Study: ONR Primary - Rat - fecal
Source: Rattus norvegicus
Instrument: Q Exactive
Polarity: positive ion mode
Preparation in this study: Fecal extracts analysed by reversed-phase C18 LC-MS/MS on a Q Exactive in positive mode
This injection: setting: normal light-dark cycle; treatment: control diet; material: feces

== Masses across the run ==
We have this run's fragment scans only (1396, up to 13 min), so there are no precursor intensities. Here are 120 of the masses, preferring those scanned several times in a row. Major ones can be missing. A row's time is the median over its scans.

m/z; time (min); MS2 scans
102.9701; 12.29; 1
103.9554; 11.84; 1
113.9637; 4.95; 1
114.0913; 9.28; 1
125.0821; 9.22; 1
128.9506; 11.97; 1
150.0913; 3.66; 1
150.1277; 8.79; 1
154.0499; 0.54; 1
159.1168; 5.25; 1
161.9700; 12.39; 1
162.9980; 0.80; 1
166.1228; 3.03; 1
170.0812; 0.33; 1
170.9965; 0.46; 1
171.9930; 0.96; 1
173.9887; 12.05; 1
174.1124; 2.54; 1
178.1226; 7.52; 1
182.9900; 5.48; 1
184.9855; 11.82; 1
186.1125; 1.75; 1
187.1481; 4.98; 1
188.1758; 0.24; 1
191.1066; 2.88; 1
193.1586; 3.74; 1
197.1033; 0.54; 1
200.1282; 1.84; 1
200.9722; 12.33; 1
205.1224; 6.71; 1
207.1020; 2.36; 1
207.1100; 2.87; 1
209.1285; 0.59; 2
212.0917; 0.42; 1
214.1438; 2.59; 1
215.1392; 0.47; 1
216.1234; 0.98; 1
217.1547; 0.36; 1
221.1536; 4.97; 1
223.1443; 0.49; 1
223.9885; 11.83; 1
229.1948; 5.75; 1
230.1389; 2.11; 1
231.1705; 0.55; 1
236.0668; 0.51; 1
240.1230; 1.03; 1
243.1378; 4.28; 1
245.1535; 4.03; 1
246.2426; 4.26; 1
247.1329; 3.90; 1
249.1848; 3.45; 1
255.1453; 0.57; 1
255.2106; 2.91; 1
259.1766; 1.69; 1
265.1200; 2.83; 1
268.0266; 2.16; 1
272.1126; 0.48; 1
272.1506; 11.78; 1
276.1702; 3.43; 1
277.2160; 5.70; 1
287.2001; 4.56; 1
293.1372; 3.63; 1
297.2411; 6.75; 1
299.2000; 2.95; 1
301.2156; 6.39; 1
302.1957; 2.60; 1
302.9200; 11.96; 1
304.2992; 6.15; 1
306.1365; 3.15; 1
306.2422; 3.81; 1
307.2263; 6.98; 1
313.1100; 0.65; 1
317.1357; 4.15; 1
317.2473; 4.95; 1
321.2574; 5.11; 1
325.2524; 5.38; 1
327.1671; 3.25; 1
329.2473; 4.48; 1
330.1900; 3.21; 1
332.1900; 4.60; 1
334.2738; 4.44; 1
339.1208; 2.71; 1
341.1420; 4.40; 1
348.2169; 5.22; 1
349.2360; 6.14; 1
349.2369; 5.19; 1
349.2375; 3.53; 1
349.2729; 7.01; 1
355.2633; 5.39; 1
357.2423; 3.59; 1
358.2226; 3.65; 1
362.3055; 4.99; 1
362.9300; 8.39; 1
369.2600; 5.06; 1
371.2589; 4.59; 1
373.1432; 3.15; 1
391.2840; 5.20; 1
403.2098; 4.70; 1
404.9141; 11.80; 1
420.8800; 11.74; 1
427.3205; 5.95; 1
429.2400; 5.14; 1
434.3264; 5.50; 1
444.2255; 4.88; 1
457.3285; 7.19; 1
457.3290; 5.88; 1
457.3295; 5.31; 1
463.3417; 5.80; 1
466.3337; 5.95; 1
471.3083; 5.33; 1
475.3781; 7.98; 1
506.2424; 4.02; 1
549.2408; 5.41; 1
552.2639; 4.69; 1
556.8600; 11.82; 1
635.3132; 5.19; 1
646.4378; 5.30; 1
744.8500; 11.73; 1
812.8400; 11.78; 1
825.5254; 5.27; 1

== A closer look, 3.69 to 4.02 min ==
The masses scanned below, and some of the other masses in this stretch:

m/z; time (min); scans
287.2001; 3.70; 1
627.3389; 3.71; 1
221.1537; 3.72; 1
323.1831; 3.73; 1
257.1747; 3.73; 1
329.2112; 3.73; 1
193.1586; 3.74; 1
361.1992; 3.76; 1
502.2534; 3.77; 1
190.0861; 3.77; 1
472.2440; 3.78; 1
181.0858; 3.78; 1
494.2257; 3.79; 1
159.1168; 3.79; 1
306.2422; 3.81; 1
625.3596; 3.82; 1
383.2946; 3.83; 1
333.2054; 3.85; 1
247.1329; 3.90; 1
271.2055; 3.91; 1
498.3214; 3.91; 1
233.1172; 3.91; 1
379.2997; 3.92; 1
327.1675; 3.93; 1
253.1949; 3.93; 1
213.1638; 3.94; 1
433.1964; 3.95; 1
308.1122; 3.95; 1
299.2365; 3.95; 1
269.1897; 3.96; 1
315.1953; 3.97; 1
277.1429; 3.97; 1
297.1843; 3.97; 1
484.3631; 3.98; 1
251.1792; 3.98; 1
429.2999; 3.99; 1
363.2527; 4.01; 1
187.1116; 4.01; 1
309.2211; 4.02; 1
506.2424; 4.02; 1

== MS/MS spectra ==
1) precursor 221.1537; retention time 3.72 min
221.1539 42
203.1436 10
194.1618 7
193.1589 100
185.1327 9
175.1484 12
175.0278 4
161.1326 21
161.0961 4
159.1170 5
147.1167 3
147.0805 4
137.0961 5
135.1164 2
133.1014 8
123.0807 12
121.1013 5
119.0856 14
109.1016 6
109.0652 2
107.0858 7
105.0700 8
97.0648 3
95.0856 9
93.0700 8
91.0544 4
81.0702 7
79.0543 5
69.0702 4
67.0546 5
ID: Ion formula C14H21O2+; adduct and structure open.
Peaks: 67.0546: C5H7+ | 69.0702: C5H9+ | 79.0543: C6H7+ | 81.0702: C6H9+ | 91.0544: C7H7+ | 93.0700: C7H9+ | 95.0856: C7H11+ | 105.0700: C8H9+ | 107.0858: C8H11+ | 109.1016: C8H13+ | 119.0856: C9H11+ | 121.1013: C9H13+ | 123.0807: C8H11O+ | 133.1014: C10H13+ | 137.0961: C9H13O+ | 159.1170: C12H15+ | 161.1326: C12H17+ | 175.1484: C13H19+ | 185.1327: C14H17+ | 193.1589: C13H21O+ | 203.1436: C14H19O+ | 221.1539: precursor

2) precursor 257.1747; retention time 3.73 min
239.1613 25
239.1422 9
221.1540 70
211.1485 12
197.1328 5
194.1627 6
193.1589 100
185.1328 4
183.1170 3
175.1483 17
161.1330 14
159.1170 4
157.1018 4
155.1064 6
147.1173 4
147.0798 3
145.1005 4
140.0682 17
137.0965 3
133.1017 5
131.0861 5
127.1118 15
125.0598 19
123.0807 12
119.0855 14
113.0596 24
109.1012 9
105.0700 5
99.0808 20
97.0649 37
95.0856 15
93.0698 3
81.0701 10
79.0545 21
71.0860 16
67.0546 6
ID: Ion formula C14H25O4+; adduct and structure open.
Peaks: 67.0546: C5H7+ | 71.0860: C5H11+ | 79.0545: C6H7+ | 81.0701: C6H9+ | 95.0856: C7H11+ | 97.0649: C6H9O+ | 99.0808: C6H11O+ | 105.0700: C8H9+ | 109.1012: C8H13+ | 113.0596: C6H9O2+ | 119.0855: C9H11+ | 123.0807: C8H11O+ | 125.0598: C7H9O2+ | 127.1118: C8H15O+ | 131.0861: C10H11+ | 133.1017: C10H13+ | 147.1173: C11H15+ | 155.1064: C9H15O2+ | 159.1170: C12H15+ | 161.1330: C12H17+ | 175.1483: C13H19+ | 185.1328: C14H17+ | 193.1589: C13H21O+ | 221.1540: C14H21O2+

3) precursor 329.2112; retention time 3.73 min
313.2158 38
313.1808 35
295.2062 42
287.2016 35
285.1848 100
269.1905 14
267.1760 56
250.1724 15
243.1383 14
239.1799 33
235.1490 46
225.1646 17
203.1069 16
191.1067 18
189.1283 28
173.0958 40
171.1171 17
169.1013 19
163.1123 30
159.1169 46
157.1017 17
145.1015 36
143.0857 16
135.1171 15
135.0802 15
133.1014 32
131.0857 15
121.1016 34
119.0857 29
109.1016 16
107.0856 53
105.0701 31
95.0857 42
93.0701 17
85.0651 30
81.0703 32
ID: Ion formula C21H29O3+; adduct and structure open. This ion alone may not settle the call.
Peaks: 81.0703: C6H9+ | 85.0651: C5H9O+ | 93.0701: C7H9+ | 95.0857: C7H11+ | 105.0701: C8H9+ | 107.0856: C8H11+ | 109.1016: C8H13+ | 119.0857: C9H11+ | 121.1016: C9H13+ | 131.0857: C10H11+ | 133.1014: C10H13+ | 135.0802: C9H11O+ | 135.1171: C10H15+ | 143.0857: C11H11+ | 145.1015: C11H13+ | 157.1017: C12H13+ | 159.1169: C12H15+ | 163.1123: C11H15O+ | 169.1013: C13H13+ | 171.1171: C13H15+ | 173.0958: C12H13O+ | 189.1283: C13H17O+ | 191.1067: C12H15O2+ | 203.1069: C13H15O2+ | 225.1646: C17H21+ | 235.1490: C18H19+ | 239.1799: C18H23+ | 243.1383: C16H19O2+ | 250.1724: C19H22+• | 269.1905: C19H25O+ | 285.1848: C19H25O2+ | 287.2016: C19H27O2+ | 313.1808: C20H25O3+

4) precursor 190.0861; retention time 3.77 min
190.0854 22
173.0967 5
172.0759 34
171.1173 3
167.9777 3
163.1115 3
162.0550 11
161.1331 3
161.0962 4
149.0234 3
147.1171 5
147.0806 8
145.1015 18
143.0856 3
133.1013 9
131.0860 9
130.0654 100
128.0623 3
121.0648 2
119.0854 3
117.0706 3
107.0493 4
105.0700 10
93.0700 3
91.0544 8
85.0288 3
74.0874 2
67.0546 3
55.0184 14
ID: Ion formula C11H12NO2+; adduct and structure open. Class: Indoles and derivatives.
Peaks: 55.0184: C3H3O+ | 91.0544: C7H7+ | 105.0700: C8H9+ | 130.0654: C9H8N+ | 131.0860: C10H11+ | 147.0806: C10H11O+ | 162.0550: C9H8NO2+ | 172.0759: C11H10NO+ | 190.0854: precursor

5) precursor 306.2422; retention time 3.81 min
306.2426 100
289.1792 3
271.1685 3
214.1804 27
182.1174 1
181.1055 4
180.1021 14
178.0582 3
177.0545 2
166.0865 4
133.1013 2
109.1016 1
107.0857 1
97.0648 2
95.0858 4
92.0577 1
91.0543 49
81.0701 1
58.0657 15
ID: Ion C19H32NO2+, likely [M]+ of C19H32NO2; structure open. Class: Benzene and substituted derivatives.
Peaks: 58.0657: C3H8N+ | 91.0543: C7H7+ | 95.0858: C7H11+ | 166.0865: C9H12NO2+ | 180.1021: C10H14NO2+ | 214.1804: C12H24NO2+ | 306.2426: precursor
Candidates for C19H32NO2 [M]+, with the chance of each: C[N+](C)(CCCCCCCCCC(=O)O)Cc1ccccc1 (in silico), p=0.21 | other, p=0.79

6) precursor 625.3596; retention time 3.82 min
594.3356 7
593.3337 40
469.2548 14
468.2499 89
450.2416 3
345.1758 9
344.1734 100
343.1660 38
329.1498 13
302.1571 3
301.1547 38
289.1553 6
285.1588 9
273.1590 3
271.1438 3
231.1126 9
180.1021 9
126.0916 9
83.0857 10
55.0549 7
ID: Ion C34H49N4O7+, likely [M+H]+ of C34H48N4O7; structure open. Class: Tetrapyrroles and derivatives.
Peaks: 55.0549: C4H7+ | 83.0857: C6H11+ | 126.0916: C7H12NO+ | 180.1021: C10H14NO2+ | 231.1126: C13H15N2O2+ | 285.1588: C17H21N2O2+ | 289.1553: C16H21N2O3+ | 301.1547: C17H21N2O3+ | 329.1498: C18H21N2O4+ | 343.1660: C19H23N2O4+ | 344.1734: C19H24N2O4+• | 468.2499: C26H34N3O5+ | 593.3337: C33H45N4O6+

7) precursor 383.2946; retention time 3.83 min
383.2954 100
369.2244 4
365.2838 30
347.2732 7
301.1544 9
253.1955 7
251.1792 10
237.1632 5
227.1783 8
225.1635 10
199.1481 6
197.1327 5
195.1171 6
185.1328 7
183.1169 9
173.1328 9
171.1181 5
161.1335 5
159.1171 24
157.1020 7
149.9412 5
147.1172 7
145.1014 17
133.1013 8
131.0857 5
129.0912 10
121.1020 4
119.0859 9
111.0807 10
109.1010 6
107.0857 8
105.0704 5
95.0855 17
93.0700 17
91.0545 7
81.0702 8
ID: Ion formula C26H39O2+; adduct and structure open. Class: Steroids and steroid derivatives.
Peaks: 81.0702: C6H9+ | 91.0545: C7H7+ | 93.0700: C7H9+ | 95.0855: C7H11+ | 105.0704: C8H9+ | 107.0857: C8H11+ | 109.1010: C8H13+ | 111.0807: C7H11O+ | 119.0859: C9H11+ | 121.1020: C9H13+ | 129.0912: C7H13O2+ | 131.0857: C10H11+ | 133.1013: C10H13+ | 145.1014: C11H13+ | 147.1172: C11H15+ | 157.1020: C12H13+ | 159.1171: C12H15+ | 161.1335: C12H17+ | 173.1328: C13H17+ | 183.1169: C14H15+ | 185.1328: C14H17+ | 195.1171: C15H15+ | 197.1327: C15H17+ | 199.1481: C15H19+ | 225.1635: C17H21+ | 237.1632: C18H21+ | 251.1792: C19H23+ | 253.1955: C19H25+ | 347.2732: C26H35+ | 365.2838: C26H37O+ | 383.2954: precursor

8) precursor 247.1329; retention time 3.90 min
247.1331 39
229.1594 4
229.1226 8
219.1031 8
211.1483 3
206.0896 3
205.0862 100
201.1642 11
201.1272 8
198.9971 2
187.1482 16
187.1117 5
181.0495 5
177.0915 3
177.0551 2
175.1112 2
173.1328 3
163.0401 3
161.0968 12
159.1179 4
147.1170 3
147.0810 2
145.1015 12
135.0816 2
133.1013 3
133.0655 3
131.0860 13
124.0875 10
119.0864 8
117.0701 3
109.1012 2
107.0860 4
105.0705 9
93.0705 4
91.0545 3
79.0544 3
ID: Ion formula C15H19O3+; adduct and structure open.
Peaks: 105.0705: C8H9+ | 119.0864: C9H11+ | 131.0860: C10H11+ | 145.1015: C11H13+ | 161.0968: C11H13O+ | 187.1117: C13H15O+ | 201.1272: C14H17O+ | 205.0862: C12H13O3+ | 229.1226: C15H17O2+ | 247.1331: precursor

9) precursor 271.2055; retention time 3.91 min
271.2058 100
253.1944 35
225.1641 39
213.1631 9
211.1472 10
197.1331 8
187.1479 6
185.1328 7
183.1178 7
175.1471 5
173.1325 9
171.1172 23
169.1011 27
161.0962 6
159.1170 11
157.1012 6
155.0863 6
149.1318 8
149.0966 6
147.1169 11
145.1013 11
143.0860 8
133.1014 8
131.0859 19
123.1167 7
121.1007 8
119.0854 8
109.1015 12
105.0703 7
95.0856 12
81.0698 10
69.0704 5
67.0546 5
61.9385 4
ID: Ion formula C19H27O+; adduct and structure open.
Peaks: 67.0546: C5H7+ | 69.0704: C5H9+ | 81.0698: C6H9+ | 95.0856: C7H11+ | 105.0703: C8H9+ | 109.1015: C8H13+ | 119.0854: C9H11+ | 121.1007: C9H13+ | 123.1167: C9H15+ | 131.0859: C10H11+ | 133.1014: C10H13+ | 143.0860: C11H11+ | 145.1013: C11H13+ | 147.1169: C11H15+ | 149.0966: C10H13O+ | 149.1318: C11H17+ | 155.0863: C12H11+ | 157.1012: C12H13+ | 159.1170: C12H15+ | 161.0962: C11H13O+ | 169.1011: C13H13+ | 171.1172: C13H15+ | 173.1325: C13H17+ | 183.1178: C14H15+ | 185.1328: C14H17+ | 187.1479: C14H19+ | 197.1331: C15H17+ | 213.1631: C16H21+ | 225.1641: C17H21+ | 253.1944: C19H25+ | 271.2058: precursor

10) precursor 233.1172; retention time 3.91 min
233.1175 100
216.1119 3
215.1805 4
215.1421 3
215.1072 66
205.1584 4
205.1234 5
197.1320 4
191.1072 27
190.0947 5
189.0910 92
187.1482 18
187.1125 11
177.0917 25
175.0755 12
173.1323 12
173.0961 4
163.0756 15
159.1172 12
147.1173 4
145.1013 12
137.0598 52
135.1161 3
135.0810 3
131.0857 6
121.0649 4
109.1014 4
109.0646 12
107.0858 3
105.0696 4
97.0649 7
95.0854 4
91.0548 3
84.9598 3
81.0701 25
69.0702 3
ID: Ion formula C14H17O3+; adduct and structure open.
Peaks: 81.0701: C6H9+ | 97.0649: C6H9O+ | 105.0696: C8H9+ | 109.0646: C7H9O+ | 109.1014: C8H13+ | 121.0649: C8H9O+ | 131.0857: C10H11+ | 137.0598: C8H9O2+ | 145.1013: C11H13+ | 159.1172: C12H15+ | 163.0756: C10H11O2+ | 175.0755: C11H11O2+ | 177.0917: C11H13O2+ | 187.1125: C13H15O+ | 189.0910: C12H13O2+ | 191.1072: C12H15O2+ | 205.1234: C13H17O2+ | 215.1072: C14H15O2+ | 233.1175: precursor

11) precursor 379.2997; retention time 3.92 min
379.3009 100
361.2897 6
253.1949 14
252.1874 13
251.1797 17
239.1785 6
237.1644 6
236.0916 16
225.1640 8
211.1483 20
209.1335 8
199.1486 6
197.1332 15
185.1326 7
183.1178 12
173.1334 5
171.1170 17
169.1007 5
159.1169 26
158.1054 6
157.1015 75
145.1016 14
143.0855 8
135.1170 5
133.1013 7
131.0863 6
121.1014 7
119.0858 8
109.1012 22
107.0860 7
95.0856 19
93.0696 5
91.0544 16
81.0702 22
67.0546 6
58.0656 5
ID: Ion formula C27H39O+; adduct and structure open. Class: Steroids and steroid derivatives.
Peaks: 67.0546: C5H7+ | 81.0702: C6H9+ | 91.0544: C7H7+ | 93.0696: C7H9+ | 95.0856: C7H11+ | 107.0860: C8H11+ | 109.1012: C8H13+ | 119.0858: C9H11+ | 121.1014: C9H13+ | 131.0863: C10H11+ | 133.1013: C10H13+ | 135.1170: C10H15+ | 143.0855: C11H11+ | 145.1016: C11H13+ | 157.1015: C12H13+ | 159.1169: C12H15+ | 169.1007: C13H13+ | 171.1170: C13H15+ | 173.1334: C13H17+ | 183.1178: C14H15+ | 185.1326: C14H17+ | 197.1332: C15H17+ | 199.1486: C15H19+ | 209.1335: C16H17+ | 211.1483: C16H19+ | 225.1640: C17H21+ | 237.1644: C18H21+ | 251.1797: C19H23+ | 252.1874: C19H24+• | 253.1949: C19H25+ | 361.2897: C27H37+ | 379.3009: precursor

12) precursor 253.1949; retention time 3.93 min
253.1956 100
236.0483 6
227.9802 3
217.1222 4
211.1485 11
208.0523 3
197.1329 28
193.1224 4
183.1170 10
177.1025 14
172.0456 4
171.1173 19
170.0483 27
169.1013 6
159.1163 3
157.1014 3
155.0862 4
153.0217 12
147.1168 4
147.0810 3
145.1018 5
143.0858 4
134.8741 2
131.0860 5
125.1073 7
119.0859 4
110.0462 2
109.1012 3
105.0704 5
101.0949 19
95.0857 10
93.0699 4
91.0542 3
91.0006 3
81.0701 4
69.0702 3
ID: Ion formula C19H25+; adduct and structure open.
Peaks: 69.0702: C5H9+ | 81.0701: C6H9+ | 91.0542: C7H7+ | 93.0699: C7H9+ | 95.0857: C7H11+ | 105.0704: C8H9+ | 109.1012: C8H13+ | 119.0859: C9H11+ | 131.0860: C10H11+ | 143.0858: C11H11+ | 145.1018: C11H13+ | 147.1168: C11H15+ | 155.0862: C12H11+ | 157.1014: C12H13+ | 159.1163: C12H15+ | 169.1013: C13H13+ | 171.1173: C13H15+ | 183.1170: C14H15+ | 197.1329: C15H17+ | 211.1485: C16H19+ | 253.1956: precursor
Candidates for C19H28O2 [M+H-2H2O]+, with the chance of each: Dehydroepiandrosterone, CC12CCC3C(CC=C4CC(O)CCC43C)C1CCC2=O, p=0.24 | C=CC1(C)C=C2CCC3C(=C)C(O)CCC3(C)C2CC1O, p=0.05 | C=CC1(CO)C=C2C(O)CC3C(=C)CCCC3(C)C2CC1, p=0.05 | other, p=0.66

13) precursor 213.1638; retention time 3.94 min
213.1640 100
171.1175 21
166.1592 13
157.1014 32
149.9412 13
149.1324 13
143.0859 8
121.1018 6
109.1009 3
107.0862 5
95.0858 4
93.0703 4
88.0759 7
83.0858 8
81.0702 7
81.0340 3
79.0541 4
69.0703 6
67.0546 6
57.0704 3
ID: Ion formula C16H21+; adduct and structure open.
Peaks: 57.0704: C4H9+ | 67.0546: C5H7+ | 69.0703: C5H9+ | 79.0541: C6H7+ | 81.0702: C6H9+ | 83.0858: C6H11+ | 93.0703: C7H9+ | 95.0858: C7H11+ | 107.0862: C8H11+ | 109.1009: C8H13+ | 121.1018: C9H13+ | 143.0859: C11H11+ | 149.1324: C11H17+ | 157.1014: C12H13+ | 171.1175: C13H15+ | 213.1640: precursor

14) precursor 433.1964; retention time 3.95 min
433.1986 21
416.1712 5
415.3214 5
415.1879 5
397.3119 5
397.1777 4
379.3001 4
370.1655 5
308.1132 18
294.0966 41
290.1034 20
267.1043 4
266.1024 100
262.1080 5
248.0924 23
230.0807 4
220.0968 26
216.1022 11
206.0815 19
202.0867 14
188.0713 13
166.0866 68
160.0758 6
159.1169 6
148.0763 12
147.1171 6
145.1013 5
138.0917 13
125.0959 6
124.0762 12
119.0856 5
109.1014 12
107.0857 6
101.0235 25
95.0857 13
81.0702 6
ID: Ion formula C22H29N2O7+; adduct and structure open.
Peaks: 81.0702: C6H9+ | 95.0857: C7H11+ | 101.0235: C4H5O3+ | 107.0857: C8H11+ | 109.1014: C8H13+ | 119.0856: C9H11+ | 124.0762: C7H10NO+ | 125.0959: C8H13O+ | 138.0917: C8H12NO+ | 145.1013: C11H13+ | 147.1171: C11H15+ | 148.0763: C9H10NO+ | 159.1169: C12H15+ | 160.0758: C10H10NO+ | 166.0866: C9H12NO2+ | 188.0713: C11H10NO2+ | 202.0867: C12H12NO2+ | 206.0815: C11H12NO3+ | 216.1022: C13H14NO2+ | 220.0968: C12H14NO3+ | 230.0807: C13H12NO3+ | 248.0924: C13H14NO4+ | 262.1080: C14H16NO4+ | 266.1024: C13H16NO5+ | 290.1034: C15H16NO5+ | 294.0966: C14H16NO6+ | 308.1132: C15H18NO6+ | 370.1655: C21H24NO5+ | 415.1879: C22H27N2O6+ | 416.1712: C22H26NO7+ | 433.1986: precursor

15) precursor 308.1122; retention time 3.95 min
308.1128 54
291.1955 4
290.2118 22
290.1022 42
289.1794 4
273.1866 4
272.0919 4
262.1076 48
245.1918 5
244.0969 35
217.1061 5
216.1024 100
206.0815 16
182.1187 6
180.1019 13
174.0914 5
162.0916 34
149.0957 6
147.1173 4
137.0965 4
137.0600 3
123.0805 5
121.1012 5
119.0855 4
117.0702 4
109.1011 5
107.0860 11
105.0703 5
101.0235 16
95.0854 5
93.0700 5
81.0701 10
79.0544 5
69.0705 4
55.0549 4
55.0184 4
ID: Ion formula C15H18NO6+; adduct and structure open.
Peaks: 55.0184: C3H3O+ | 69.0705: C5H9+ | 79.0544: C6H7+ | 81.0701: C6H9+ | 93.0700: C7H9+ | 95.0854: C7H11+ | 101.0235: C4H5O3+ | 105.0703: C8H9+ | 107.0860: C8H11+ | 109.1011: C8H13+ | 117.0702: C9H9+ | 119.0855: C9H11+ | 121.1012: C9H13+ | 123.0805: C8H11O+ | 147.1173: C11H15+ | 149.0957: C10H13O+ | 162.0916: C10H12NO+ | 174.0914: C11H12NO+ | 180.1019: C10H14NO2+ | 206.0815: C11H12NO3+ | 216.1024: C13H14NO2+ | 244.0969: C14H14NO3+ | 262.1076: C14H16NO4+ | 272.0919: C15H14NO4+ | 290.1022: C15H16NO5+ | 308.1128: precursor

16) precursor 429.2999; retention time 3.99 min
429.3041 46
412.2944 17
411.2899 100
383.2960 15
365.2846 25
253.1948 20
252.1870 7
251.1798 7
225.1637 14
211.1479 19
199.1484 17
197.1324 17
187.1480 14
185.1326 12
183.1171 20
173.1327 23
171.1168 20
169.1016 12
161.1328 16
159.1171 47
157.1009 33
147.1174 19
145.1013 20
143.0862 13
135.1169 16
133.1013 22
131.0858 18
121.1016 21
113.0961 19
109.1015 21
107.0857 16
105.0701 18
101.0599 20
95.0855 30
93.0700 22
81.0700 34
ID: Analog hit: 3-alpha-7-beta-12-keto | CC(CCC(=O)O)C1CCC2C3C(O)CC4CC(O)CCC4(C)C3CC(=O)C12C | [M+H-2H2O]+ | delta +58.0419 | +C3H6O. Ion formula C27H41O4+. The formula is firmer than the structure.
Peaks: 95.0855: C7H11+ | 105.0701: C8H9+ | 107.0857: C8H11+ | 121.1016: C9H13+ | 131.0858: C10H11+ | 133.1013: C10H13+ | 135.1169: C10H15+ | 143.0862: C11H11+ | 145.1013: C11H13+ | 147.1174: C11H15+ | 157.1009: C12H13+ | 159.1171: C12H15+ | 161.1328: C12H17+ | 169.1016: C13H13+ | 171.1168: C13H15+ | 173.1327: C13H17+ | 183.1171: C14H15+ | 185.1326: C14H17+ | 187.1480: C14H19+ | 197.1324: C15H17+ | 199.1484: C15H19+ | 211.1479: C16H19+ | 225.1637: C17H21+ | 251.1798: C19H23+ | 253.1948: C19H25+ | 365.2846: C26H37O+ | 383.2960: C26H39O2+ | 411.2899: C27H39O3+ | 429.3041: precursor

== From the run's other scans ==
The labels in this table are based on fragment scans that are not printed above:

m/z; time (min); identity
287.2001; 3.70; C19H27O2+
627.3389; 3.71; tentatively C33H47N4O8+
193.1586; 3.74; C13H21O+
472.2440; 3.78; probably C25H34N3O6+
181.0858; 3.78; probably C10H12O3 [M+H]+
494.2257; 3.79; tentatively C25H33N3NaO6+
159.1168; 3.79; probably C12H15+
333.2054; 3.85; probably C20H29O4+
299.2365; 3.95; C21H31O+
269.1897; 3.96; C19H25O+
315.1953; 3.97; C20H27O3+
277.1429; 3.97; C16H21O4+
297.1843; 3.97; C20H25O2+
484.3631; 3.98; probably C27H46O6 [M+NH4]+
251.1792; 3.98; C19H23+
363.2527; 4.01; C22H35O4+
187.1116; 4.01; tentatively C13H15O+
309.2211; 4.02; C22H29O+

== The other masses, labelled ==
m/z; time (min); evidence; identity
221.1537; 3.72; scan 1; C14H21O2+
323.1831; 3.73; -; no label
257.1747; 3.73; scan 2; C14H25O4+
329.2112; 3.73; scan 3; probably C21H29O3+
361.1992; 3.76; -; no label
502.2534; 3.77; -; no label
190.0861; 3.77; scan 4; C11H12NO2+
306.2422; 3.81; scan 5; probably C19H32NO2 [M]+
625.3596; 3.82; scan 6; probably C34H48N4O7 [M+H]+
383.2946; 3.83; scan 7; C26H39O2+
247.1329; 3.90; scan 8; C15H19O3+
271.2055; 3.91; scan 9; C19H27O+
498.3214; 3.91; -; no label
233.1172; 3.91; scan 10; C14H17O3+
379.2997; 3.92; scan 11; C27H39O+
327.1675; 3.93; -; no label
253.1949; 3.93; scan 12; C19H25+
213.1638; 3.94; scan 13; C16H21+
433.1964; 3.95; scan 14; C22H29N2O7+
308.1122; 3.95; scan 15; C15H18NO6+
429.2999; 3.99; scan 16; C27H41O4+
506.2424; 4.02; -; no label